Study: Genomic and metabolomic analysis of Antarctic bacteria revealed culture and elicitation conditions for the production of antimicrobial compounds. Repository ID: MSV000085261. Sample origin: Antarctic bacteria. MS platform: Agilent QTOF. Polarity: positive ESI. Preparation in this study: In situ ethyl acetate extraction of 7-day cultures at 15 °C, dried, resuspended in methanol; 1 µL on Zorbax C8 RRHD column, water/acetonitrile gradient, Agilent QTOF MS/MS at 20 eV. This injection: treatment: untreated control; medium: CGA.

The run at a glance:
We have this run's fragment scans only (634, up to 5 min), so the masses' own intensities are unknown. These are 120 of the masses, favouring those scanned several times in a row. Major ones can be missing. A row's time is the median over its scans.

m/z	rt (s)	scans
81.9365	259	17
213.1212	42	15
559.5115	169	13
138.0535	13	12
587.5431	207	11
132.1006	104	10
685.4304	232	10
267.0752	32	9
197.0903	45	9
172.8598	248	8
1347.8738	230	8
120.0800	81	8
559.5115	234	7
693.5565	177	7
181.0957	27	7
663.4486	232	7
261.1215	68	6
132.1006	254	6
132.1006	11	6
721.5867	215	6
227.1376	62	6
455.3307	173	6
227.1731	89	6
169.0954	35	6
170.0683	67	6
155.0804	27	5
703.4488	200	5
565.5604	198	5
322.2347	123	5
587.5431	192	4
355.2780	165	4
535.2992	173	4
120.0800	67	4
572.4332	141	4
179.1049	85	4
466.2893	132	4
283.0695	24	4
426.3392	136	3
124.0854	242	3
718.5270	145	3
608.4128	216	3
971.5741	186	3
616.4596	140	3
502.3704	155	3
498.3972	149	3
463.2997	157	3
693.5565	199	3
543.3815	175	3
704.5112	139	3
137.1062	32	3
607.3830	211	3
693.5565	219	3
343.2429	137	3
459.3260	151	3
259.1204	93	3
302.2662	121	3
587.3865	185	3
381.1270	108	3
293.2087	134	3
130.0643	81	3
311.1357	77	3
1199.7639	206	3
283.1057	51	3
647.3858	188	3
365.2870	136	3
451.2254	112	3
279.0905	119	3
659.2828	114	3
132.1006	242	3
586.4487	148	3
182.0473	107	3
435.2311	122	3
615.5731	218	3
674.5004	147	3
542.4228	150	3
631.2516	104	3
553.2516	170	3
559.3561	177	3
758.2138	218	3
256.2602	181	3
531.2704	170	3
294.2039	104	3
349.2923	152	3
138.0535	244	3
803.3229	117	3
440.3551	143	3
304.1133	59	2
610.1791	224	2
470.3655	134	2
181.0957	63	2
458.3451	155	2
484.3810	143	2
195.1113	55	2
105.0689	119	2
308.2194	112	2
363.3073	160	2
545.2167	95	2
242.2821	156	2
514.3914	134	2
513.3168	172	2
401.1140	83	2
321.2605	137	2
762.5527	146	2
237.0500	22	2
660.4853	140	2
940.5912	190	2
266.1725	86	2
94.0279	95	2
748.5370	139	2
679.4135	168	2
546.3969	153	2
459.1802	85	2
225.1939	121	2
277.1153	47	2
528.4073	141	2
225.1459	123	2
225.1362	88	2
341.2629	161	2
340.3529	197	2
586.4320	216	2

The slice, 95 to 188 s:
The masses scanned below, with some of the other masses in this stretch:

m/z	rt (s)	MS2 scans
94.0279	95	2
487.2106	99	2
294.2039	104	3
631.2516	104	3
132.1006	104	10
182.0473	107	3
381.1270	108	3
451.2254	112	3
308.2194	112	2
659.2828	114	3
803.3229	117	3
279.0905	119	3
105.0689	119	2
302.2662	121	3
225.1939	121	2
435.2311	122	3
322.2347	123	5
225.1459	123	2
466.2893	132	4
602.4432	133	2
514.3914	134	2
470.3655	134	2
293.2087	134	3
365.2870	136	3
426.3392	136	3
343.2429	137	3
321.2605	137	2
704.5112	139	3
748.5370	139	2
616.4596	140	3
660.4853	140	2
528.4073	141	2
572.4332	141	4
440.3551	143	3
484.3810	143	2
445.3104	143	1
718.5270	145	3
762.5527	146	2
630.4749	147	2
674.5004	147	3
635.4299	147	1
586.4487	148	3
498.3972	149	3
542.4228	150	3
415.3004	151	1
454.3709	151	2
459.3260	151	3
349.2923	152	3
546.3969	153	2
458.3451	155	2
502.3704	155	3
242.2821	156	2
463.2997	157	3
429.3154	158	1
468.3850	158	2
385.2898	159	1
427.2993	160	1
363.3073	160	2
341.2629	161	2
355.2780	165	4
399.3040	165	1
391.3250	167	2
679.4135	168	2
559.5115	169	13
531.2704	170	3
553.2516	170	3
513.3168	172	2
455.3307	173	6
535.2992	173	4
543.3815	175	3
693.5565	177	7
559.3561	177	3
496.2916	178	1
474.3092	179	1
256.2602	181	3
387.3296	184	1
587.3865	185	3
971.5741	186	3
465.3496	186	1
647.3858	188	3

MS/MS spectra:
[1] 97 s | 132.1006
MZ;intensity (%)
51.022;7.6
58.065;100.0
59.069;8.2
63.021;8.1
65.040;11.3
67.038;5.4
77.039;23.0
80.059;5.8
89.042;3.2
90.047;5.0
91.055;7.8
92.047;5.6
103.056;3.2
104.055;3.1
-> Ion formula C6H14NO2+; adduct and structure open. This scan alone may not settle the call. Confidence 0.98.
Annotated peaks: 51.022 C4H3+; 58.065 C3H8N+

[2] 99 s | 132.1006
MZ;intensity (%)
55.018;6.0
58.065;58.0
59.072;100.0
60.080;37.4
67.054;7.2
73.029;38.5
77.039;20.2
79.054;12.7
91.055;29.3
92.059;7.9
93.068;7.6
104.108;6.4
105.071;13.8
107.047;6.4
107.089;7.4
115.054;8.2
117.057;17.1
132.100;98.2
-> C6H14NO2+; most likely C6H13NO2 as [M+H]+. No structure assigned. Confidence 0.86.
Structure candidates for C6H13NO2 [M+H]+, most likely first: Beta-alanine betaine, C[N+](C)(C)CCC(=O)[O-], p=53%; none of these, p=47%
Annotated peaks: 55.018 C3H3O+; 58.065 C3H8N+; 60.080 C3H10N+; 67.054 C5H7+; 73.029 C3H5O2+; 79.054 C6H7+; 104.108 C5H14NO+; 132.100 C6H14NO2+ (precursor)

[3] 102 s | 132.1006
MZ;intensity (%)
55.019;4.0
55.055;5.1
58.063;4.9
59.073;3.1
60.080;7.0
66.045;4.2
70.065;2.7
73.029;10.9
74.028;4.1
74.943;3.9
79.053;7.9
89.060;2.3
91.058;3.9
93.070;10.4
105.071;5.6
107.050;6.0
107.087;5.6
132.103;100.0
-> Ion formula probably C6H14NO2+.

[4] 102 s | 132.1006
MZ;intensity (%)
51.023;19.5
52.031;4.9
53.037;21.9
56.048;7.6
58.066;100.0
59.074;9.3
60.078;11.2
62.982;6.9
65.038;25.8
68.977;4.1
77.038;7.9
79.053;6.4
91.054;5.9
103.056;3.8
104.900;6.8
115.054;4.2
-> C6H14NO2+; most likely C6H13NO2 as [M+H]+. No structure assigned. Confidence 0.84.
Structure candidates for C6H13NO2 [M+H]+, most likely first: Alanine betaine, CC(C(=O)[O-])[N+](C)(C)C, p=10%; none of these, p=90%
Annotated peaks: 51.023 C4H3+; 56.048 C3H6N+; 58.066 C3H8N+; 65.038 C5H5+; 79.053 C6H7+

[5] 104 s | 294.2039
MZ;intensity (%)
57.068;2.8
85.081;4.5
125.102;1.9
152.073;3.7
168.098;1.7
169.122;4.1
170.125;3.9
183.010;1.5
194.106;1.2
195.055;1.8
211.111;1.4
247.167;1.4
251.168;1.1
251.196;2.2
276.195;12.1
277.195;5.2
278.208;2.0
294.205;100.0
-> Ion formula probably C17H28NO3+. This scan alone may not settle the call.

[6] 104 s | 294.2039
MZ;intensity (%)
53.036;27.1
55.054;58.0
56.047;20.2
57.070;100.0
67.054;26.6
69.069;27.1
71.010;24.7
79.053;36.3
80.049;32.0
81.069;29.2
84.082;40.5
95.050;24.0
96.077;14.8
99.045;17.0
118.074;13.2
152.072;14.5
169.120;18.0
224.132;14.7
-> Ion formula probably C17H28NO3+. Confidence 0.57.
Annotated peaks: 55.054 C4H7+; 57.070 C4H9+; 67.054 C5H7+; 69.069 C5H9+; 79.053 C6H7+; 80.049 C5H6N+; 81.069 C6H9+; 95.050 C6H7O+; 99.045 C5H7O2+; 169.120 C10H17O2+

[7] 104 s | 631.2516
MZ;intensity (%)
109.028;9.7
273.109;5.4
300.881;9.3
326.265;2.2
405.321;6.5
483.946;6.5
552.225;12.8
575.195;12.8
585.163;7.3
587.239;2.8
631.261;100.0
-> Ion formula C27H44NaO15+; adduct and structure open. This scan alone may not settle the call.

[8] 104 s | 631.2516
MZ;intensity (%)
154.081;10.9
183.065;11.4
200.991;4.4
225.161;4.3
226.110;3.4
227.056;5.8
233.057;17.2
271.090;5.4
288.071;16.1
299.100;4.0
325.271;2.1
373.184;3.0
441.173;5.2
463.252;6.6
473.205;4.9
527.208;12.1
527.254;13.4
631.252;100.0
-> C27H44NaO15+; most likely C27H44O15 as [M+Na]+. No structure assigned. Confidence 0.90. Likely class: Carboxylic acids and derivatives. This scan alone may not settle the call.
Structure candidates for C27H44O15 [M+Na]+, most likely first: CC(O)CC(=O)OC(C)CC(=O)OC(C)CC(=O)OC(C)CC(=O)OC(C)CC(=O)OC(C)CC(=O)OCC(O)CO (in silico), p=13%; CC(O)CC(=O)OC(C)CC(=O)OC(C)CC(=O)OCC(O)COC(=O)CC(C)OC(=O)CC(C)OC(=O)CC(C)O, p=4%; none of these, p=83%
Annotated peaks: 183.065 C9H11O4+; 227.056 C10H11O6+; 473.205 C22H33O11+; 631.252 C27H44NaO15+ (precursor)

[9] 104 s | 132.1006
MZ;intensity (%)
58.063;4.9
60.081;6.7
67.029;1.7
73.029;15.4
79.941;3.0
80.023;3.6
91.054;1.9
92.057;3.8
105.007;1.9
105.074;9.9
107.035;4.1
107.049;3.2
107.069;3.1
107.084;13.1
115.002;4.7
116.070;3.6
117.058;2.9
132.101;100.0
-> Ion formula C6H14NO2+; adduct and structure open. This scan alone may not settle the call.

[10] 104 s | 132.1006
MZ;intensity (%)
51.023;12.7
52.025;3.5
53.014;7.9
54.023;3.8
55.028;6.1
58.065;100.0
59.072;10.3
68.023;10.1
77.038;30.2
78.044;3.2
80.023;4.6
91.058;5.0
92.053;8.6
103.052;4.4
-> Ion formula C6H14NO2+; adduct and structure open. This scan alone may not settle the call. Confidence 0.98.
Structure candidates, most likely first: (2-hydroxy-3-oxopropyl)-trimethylazanium, C[N+](C)(C)CC(O)C=O as [M]+, p=17%; Beta-alanine betaine, C[N+](C)(C)CCC(=O)[O-] as [M+H]+, p=13%; none of these, p=70%
Annotated peaks: 51.023 C4H3+; 58.065 C3H8N+

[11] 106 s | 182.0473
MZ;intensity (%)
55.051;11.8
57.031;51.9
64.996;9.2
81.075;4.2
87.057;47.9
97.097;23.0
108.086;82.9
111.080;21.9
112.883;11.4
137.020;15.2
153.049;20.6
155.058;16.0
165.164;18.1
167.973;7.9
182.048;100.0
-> Ion formula probably C6H8N5S+. This scan alone may not settle the call. Some main peaks are unassigned, so the spectrum may be mixed.

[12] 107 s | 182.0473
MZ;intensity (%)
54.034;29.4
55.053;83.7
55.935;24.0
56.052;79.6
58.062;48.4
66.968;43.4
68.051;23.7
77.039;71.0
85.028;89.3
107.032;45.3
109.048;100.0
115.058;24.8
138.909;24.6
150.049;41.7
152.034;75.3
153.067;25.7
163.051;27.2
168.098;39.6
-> Ion formula C6H8N5S+; adduct and structure open. This scan alone may not settle the call. Some main peaks are unassigned, so the spectrum may be mixed.

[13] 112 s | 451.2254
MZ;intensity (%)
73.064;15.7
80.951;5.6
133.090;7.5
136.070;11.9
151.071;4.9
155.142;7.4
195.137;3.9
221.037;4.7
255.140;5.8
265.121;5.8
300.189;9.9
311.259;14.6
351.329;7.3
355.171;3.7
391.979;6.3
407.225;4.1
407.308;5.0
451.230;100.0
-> Ion formula probably C22H36NaO8+. This ion alone may not settle the call.

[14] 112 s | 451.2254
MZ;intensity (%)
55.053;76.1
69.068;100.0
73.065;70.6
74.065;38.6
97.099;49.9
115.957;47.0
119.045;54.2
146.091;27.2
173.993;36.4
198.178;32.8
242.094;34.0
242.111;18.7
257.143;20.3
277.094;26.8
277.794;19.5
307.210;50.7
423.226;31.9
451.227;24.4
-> Ion formula probably C22H36NaO8+. This ion alone may not settle the call. Confidence 0.78.
Annotated peaks: 55.053 C4H7+; 69.068 C5H9+; 73.065 C4H9O+; 119.045 C6H8NaO+; 307.210 C15H31O6+; 451.227 C22H36NaO8+ (precursor)

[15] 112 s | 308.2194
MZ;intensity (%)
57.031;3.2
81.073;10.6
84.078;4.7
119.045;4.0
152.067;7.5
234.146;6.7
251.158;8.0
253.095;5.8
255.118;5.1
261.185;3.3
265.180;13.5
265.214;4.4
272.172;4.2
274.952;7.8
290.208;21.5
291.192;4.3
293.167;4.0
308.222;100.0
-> Ion formula probably C18H30NO3+. This scan alone may not settle the call.

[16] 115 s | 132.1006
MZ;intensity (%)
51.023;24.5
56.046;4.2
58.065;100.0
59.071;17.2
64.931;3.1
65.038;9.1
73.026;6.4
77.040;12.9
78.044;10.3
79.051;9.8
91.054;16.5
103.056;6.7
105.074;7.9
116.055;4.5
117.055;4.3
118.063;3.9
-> Ion formula C6H14NO2+; adduct and structure open. This scan alone may not settle the call. Confidence 0.98.
Structure candidates, most likely first: (2-hydroxy-3-oxopropyl)-trimethylazanium, C[N+](C)(C)CC(O)C=O as [M]+, p=17%; Beta-alanine betaine, C[N+](C)(C)CCC(=O)[O-] as [M+H]+, p=13%; none of these, p=70%
Annotated peaks: 51.023 C4H3+; 58.065 C3H8N+; 65.038 C5H5+

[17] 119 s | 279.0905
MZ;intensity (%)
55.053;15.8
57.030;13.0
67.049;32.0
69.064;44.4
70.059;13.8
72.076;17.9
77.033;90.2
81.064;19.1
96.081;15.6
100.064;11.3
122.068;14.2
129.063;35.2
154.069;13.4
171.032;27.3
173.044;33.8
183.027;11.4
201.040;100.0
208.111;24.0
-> Ion formula probably C18H16OP+. This scan alone may not settle the call. Some main peaks are unassigned, so the spectrum may be mixed.

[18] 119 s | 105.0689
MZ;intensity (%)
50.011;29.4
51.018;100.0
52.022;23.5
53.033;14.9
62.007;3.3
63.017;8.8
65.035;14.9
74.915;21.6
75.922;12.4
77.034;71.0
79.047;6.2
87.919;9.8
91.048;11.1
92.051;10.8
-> Ion formula probably C8H9+. Some main peaks are unassigned, so the spectrum may be mixed.

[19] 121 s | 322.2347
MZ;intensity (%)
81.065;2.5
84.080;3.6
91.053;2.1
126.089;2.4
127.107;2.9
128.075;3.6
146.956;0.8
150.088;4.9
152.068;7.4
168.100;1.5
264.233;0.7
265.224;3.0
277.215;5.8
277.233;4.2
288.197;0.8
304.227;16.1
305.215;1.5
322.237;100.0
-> Ion formula probably C19H32NO3+. This scan alone may not settle the call.

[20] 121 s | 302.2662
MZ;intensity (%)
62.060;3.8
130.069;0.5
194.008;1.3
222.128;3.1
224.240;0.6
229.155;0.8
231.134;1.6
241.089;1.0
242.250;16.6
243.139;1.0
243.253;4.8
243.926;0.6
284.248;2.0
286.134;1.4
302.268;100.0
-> Ion formula probably C17H36NO3+. This scan alone may not settle the call.

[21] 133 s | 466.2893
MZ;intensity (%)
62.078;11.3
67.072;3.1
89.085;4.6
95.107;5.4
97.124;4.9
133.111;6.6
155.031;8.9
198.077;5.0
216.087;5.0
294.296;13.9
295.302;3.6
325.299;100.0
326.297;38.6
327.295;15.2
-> Probably LPE 17:1, C22H44NO7P, as [M+H]+. This scan alone may not settle the call. Confidence 0.85.
Annotated peaks: 198.077 C9H12NO4+

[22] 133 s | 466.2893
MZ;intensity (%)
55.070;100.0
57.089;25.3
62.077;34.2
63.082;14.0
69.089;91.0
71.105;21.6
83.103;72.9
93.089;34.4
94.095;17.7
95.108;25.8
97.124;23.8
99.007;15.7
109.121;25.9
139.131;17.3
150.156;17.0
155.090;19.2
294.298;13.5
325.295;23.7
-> Ion formula C22H45NO7P+; adduct and structure open. This scan alone may not settle the call. Some main peaks are unassigned, so the spectrum may be mixed.

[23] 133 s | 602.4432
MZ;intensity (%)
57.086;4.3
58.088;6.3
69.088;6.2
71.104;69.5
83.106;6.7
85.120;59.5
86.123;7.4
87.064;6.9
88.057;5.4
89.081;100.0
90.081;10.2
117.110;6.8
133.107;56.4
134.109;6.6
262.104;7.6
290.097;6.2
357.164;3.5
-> Ion formula probably C29H64NO11+. This scan alone may not settle the call.

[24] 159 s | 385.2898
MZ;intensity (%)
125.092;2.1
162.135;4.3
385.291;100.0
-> Ion formula C20H42NaO5+; adduct and structure open. This ion alone may not settle the call.

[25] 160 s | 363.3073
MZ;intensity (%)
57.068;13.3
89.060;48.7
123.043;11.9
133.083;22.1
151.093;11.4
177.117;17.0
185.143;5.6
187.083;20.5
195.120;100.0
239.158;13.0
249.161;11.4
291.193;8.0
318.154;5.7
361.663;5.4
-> Ion formula C20H43O5+; adduct and structure open. This scan alone may not settle the call. Some main peaks are unassigned, so the spectrum may be mixed.

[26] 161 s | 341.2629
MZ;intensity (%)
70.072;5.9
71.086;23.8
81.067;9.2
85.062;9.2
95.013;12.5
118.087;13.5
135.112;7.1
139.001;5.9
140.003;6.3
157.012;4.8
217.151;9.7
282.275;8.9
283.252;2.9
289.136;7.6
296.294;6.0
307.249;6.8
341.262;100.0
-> Ion formula C18H38NaO4+; adduct and structure open. This ion alone may not settle the call.

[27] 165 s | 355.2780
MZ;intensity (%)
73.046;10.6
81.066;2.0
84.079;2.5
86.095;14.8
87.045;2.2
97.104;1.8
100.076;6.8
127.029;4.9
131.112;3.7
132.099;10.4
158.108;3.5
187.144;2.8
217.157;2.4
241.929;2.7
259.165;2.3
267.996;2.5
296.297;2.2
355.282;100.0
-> Reads as siloxane background ion. This scan alone may not settle the call. Confidence 0.93.

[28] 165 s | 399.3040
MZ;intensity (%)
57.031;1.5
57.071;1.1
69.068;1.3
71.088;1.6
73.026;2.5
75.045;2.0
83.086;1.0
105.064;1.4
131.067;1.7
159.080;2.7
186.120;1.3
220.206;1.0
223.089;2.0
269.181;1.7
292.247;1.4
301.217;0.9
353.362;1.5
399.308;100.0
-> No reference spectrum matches. No formula scored well. By mass alone: 105.064 C3H9N2O2+, 83.086 C6H11+, 75.045 C3H7O2+, 57.071 C4H9+.

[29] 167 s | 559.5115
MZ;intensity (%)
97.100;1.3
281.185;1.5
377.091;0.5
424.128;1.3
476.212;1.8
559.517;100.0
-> Ion formula probably C34H68N2NaO2+. This ion alone may not settle the call.

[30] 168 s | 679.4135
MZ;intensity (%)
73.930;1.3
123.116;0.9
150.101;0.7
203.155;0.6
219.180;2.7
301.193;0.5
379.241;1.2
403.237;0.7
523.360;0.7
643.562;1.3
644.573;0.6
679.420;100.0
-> Ion formula C39H60NaO8+; adduct and structure open. This ion alone may not settle the call.

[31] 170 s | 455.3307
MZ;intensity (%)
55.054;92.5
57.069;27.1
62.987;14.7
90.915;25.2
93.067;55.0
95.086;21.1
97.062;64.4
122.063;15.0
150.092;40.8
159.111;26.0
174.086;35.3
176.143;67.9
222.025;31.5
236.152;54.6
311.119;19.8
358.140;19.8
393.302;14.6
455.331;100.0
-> Ion formula probably C24H48NaO6+. This scan alone may not settle the call. Confidence 0.81.
Annotated peaks: 55.054 C4H7+; 57.069 C4H9+; 95.086 C7H11+; 97.062 C4H10NaO+; 455.331 C24H48NaO6+ (precursor)

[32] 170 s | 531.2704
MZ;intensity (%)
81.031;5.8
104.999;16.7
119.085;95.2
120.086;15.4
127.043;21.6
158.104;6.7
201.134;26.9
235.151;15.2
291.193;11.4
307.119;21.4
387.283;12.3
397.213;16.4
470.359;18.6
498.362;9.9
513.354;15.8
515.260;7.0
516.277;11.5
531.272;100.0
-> Ion formula probably C28H39N2O8+. This ion alone may not settle the call. Confidence 0.57.
Annotated peaks: 119.085 C9H11+; 307.119 C16H19O6+; 397.213 C23H29N2O4+; 531.272 C28H39N2O8+ (precursor)

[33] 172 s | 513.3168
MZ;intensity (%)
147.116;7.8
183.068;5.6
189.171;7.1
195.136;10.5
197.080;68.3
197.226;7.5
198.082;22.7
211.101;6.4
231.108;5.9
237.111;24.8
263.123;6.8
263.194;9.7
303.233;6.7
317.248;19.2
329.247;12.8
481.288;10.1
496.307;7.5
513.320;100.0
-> Ion formula probably C29H46NaO6+. Confidence 0.58.
Annotated peaks: 147.116 C11H15+; 197.080 C10H13O4+; 197.226 C14H29+; 263.123 C13H20NaO4+; 303.233 C20H31O2+; 317.248 C21H33O2+; 481.288 C28H42NaO5+; 513.320 C29H46NaO6+ (precursor)

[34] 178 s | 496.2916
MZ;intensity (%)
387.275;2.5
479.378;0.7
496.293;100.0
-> C28H44NNaO3P+; most likely C28H44NO3P as [M+Na]+. No structure assigned. This ion alone may not settle the call. Confidence 0.70.

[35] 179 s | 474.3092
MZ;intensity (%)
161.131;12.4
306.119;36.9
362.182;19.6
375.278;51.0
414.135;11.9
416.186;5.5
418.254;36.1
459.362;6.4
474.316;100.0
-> Elutes with scan 34, and together they fit one molecule, C28H44NO3P, as [M+Na]+ there and [M+H]+ here. So this ion is probably C28H45NO3P+.

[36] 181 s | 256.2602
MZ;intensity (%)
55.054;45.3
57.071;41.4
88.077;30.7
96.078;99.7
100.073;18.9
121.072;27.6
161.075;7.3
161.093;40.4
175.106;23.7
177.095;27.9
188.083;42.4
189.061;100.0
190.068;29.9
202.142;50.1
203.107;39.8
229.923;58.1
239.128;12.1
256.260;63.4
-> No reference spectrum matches. No formula scored well. By mass alone: 55.054 C4H7+.

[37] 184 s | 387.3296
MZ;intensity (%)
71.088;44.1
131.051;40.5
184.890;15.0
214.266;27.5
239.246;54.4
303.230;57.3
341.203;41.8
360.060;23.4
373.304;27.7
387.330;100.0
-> Ion formula C23H44N2NaO+; adduct and structure open. This ion alone may not settle the call.

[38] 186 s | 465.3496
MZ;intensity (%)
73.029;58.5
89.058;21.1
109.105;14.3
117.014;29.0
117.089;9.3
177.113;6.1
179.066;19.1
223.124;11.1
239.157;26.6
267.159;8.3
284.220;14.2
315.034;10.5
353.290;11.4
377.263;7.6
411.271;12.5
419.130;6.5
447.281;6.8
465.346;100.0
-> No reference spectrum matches. No formula scored well. By mass alone: 89.058 C4H9O2+, 73.029 C3H5O2+. Often a marker: 89.058 (polyethylene glycol unit); isomers are possible.

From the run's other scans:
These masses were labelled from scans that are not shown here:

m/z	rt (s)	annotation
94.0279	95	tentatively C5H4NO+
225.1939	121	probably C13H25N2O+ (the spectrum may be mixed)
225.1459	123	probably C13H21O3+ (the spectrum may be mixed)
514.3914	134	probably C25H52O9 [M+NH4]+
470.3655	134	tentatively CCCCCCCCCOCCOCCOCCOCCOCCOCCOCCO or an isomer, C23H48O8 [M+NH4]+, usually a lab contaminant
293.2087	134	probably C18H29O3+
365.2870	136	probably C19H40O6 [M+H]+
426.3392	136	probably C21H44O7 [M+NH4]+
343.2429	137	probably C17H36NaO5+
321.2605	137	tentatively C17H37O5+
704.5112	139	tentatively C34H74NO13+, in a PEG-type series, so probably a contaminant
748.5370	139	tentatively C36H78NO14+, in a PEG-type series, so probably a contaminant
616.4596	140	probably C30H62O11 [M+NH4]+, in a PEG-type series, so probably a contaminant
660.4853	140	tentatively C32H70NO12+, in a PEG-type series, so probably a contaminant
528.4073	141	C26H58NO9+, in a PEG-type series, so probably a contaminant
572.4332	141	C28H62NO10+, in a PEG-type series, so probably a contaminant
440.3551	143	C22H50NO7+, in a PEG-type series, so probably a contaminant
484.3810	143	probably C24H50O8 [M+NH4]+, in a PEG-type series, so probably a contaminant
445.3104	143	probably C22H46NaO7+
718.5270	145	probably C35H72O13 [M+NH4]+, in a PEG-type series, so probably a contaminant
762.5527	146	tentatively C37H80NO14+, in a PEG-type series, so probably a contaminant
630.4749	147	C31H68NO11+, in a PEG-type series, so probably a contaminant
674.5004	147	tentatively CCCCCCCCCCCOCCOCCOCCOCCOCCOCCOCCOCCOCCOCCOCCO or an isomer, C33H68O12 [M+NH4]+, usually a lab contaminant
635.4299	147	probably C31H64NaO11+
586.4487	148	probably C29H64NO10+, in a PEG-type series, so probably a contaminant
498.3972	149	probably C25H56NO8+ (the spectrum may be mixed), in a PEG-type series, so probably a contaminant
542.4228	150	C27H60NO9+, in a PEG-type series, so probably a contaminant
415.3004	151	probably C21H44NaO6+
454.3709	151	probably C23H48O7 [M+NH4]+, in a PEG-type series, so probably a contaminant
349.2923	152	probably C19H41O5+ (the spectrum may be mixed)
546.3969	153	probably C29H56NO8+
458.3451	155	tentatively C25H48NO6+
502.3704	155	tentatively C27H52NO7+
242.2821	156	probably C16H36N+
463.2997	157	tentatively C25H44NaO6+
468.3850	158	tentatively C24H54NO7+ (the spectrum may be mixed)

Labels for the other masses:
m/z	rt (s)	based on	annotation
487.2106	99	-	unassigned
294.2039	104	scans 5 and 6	tentatively C17H28NO3+
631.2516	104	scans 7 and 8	probably C27H44O15 [M+Na]+
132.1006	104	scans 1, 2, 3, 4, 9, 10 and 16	probably C6H13NO2 [M+H]+
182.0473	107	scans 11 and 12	tentatively C6H8N5S+ (the spectrum may be mixed)
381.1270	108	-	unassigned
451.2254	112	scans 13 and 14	tentatively C22H36NaO8+
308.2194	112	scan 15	tentatively C18H30NO3+
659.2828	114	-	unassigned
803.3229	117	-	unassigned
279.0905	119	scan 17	tentatively C18H16OP+ (the spectrum may be mixed)
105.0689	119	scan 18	tentatively C8H9+ (the spectrum may be mixed)
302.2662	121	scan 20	tentatively C17H36NO3+
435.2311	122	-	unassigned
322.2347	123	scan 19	tentatively C19H32NO3+
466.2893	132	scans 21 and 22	likely LPE 17:1, C22H44NO7P [M+H]+
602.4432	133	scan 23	tentatively C29H64NO11+
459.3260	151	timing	probably [M+Na]+ of the molecule that gives 454.3709 (C23H48O7), in a PEG-type series, so probably a contaminant
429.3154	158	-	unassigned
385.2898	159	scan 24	probably C20H42NaO5+
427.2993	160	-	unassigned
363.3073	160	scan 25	probably C20H43O5+ (the spectrum may be mixed)
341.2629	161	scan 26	probably C18H38NaO4+
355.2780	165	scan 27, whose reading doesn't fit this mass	unassigned
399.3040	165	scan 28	unassigned
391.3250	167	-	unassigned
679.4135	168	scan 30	probably C39H60NaO8+
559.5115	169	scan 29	tentatively C34H68N2NaO2+
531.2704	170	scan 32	tentatively C28H39N2O8+
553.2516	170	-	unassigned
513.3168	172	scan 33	tentatively C29H46NaO6+
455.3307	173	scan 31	tentatively C24H48NaO6+
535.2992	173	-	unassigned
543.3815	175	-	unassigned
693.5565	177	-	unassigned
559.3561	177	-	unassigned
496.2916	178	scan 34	probably C28H44NO3P [M+Na]+
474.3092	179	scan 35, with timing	probably [M+H]+ of the molecule that gives 496.2916 (C28H44NO3P)
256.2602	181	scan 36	unassigned
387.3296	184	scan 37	probably C23H44N2NaO+
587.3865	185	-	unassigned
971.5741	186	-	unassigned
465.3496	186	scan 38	unassigned
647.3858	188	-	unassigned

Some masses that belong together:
- At 151 s, 2 masses probably come from one molecule, C23H48O7, in a PEG-type series, so probably a contaminant: 454.3709 [M+NH4]+ and 459.3260 [M+Na]+.
- At 178 s, 2 masses probably come from one molecule, C28H44NO3P: 496.2916 [M+Na]+ and 474.3092 [M+H]+.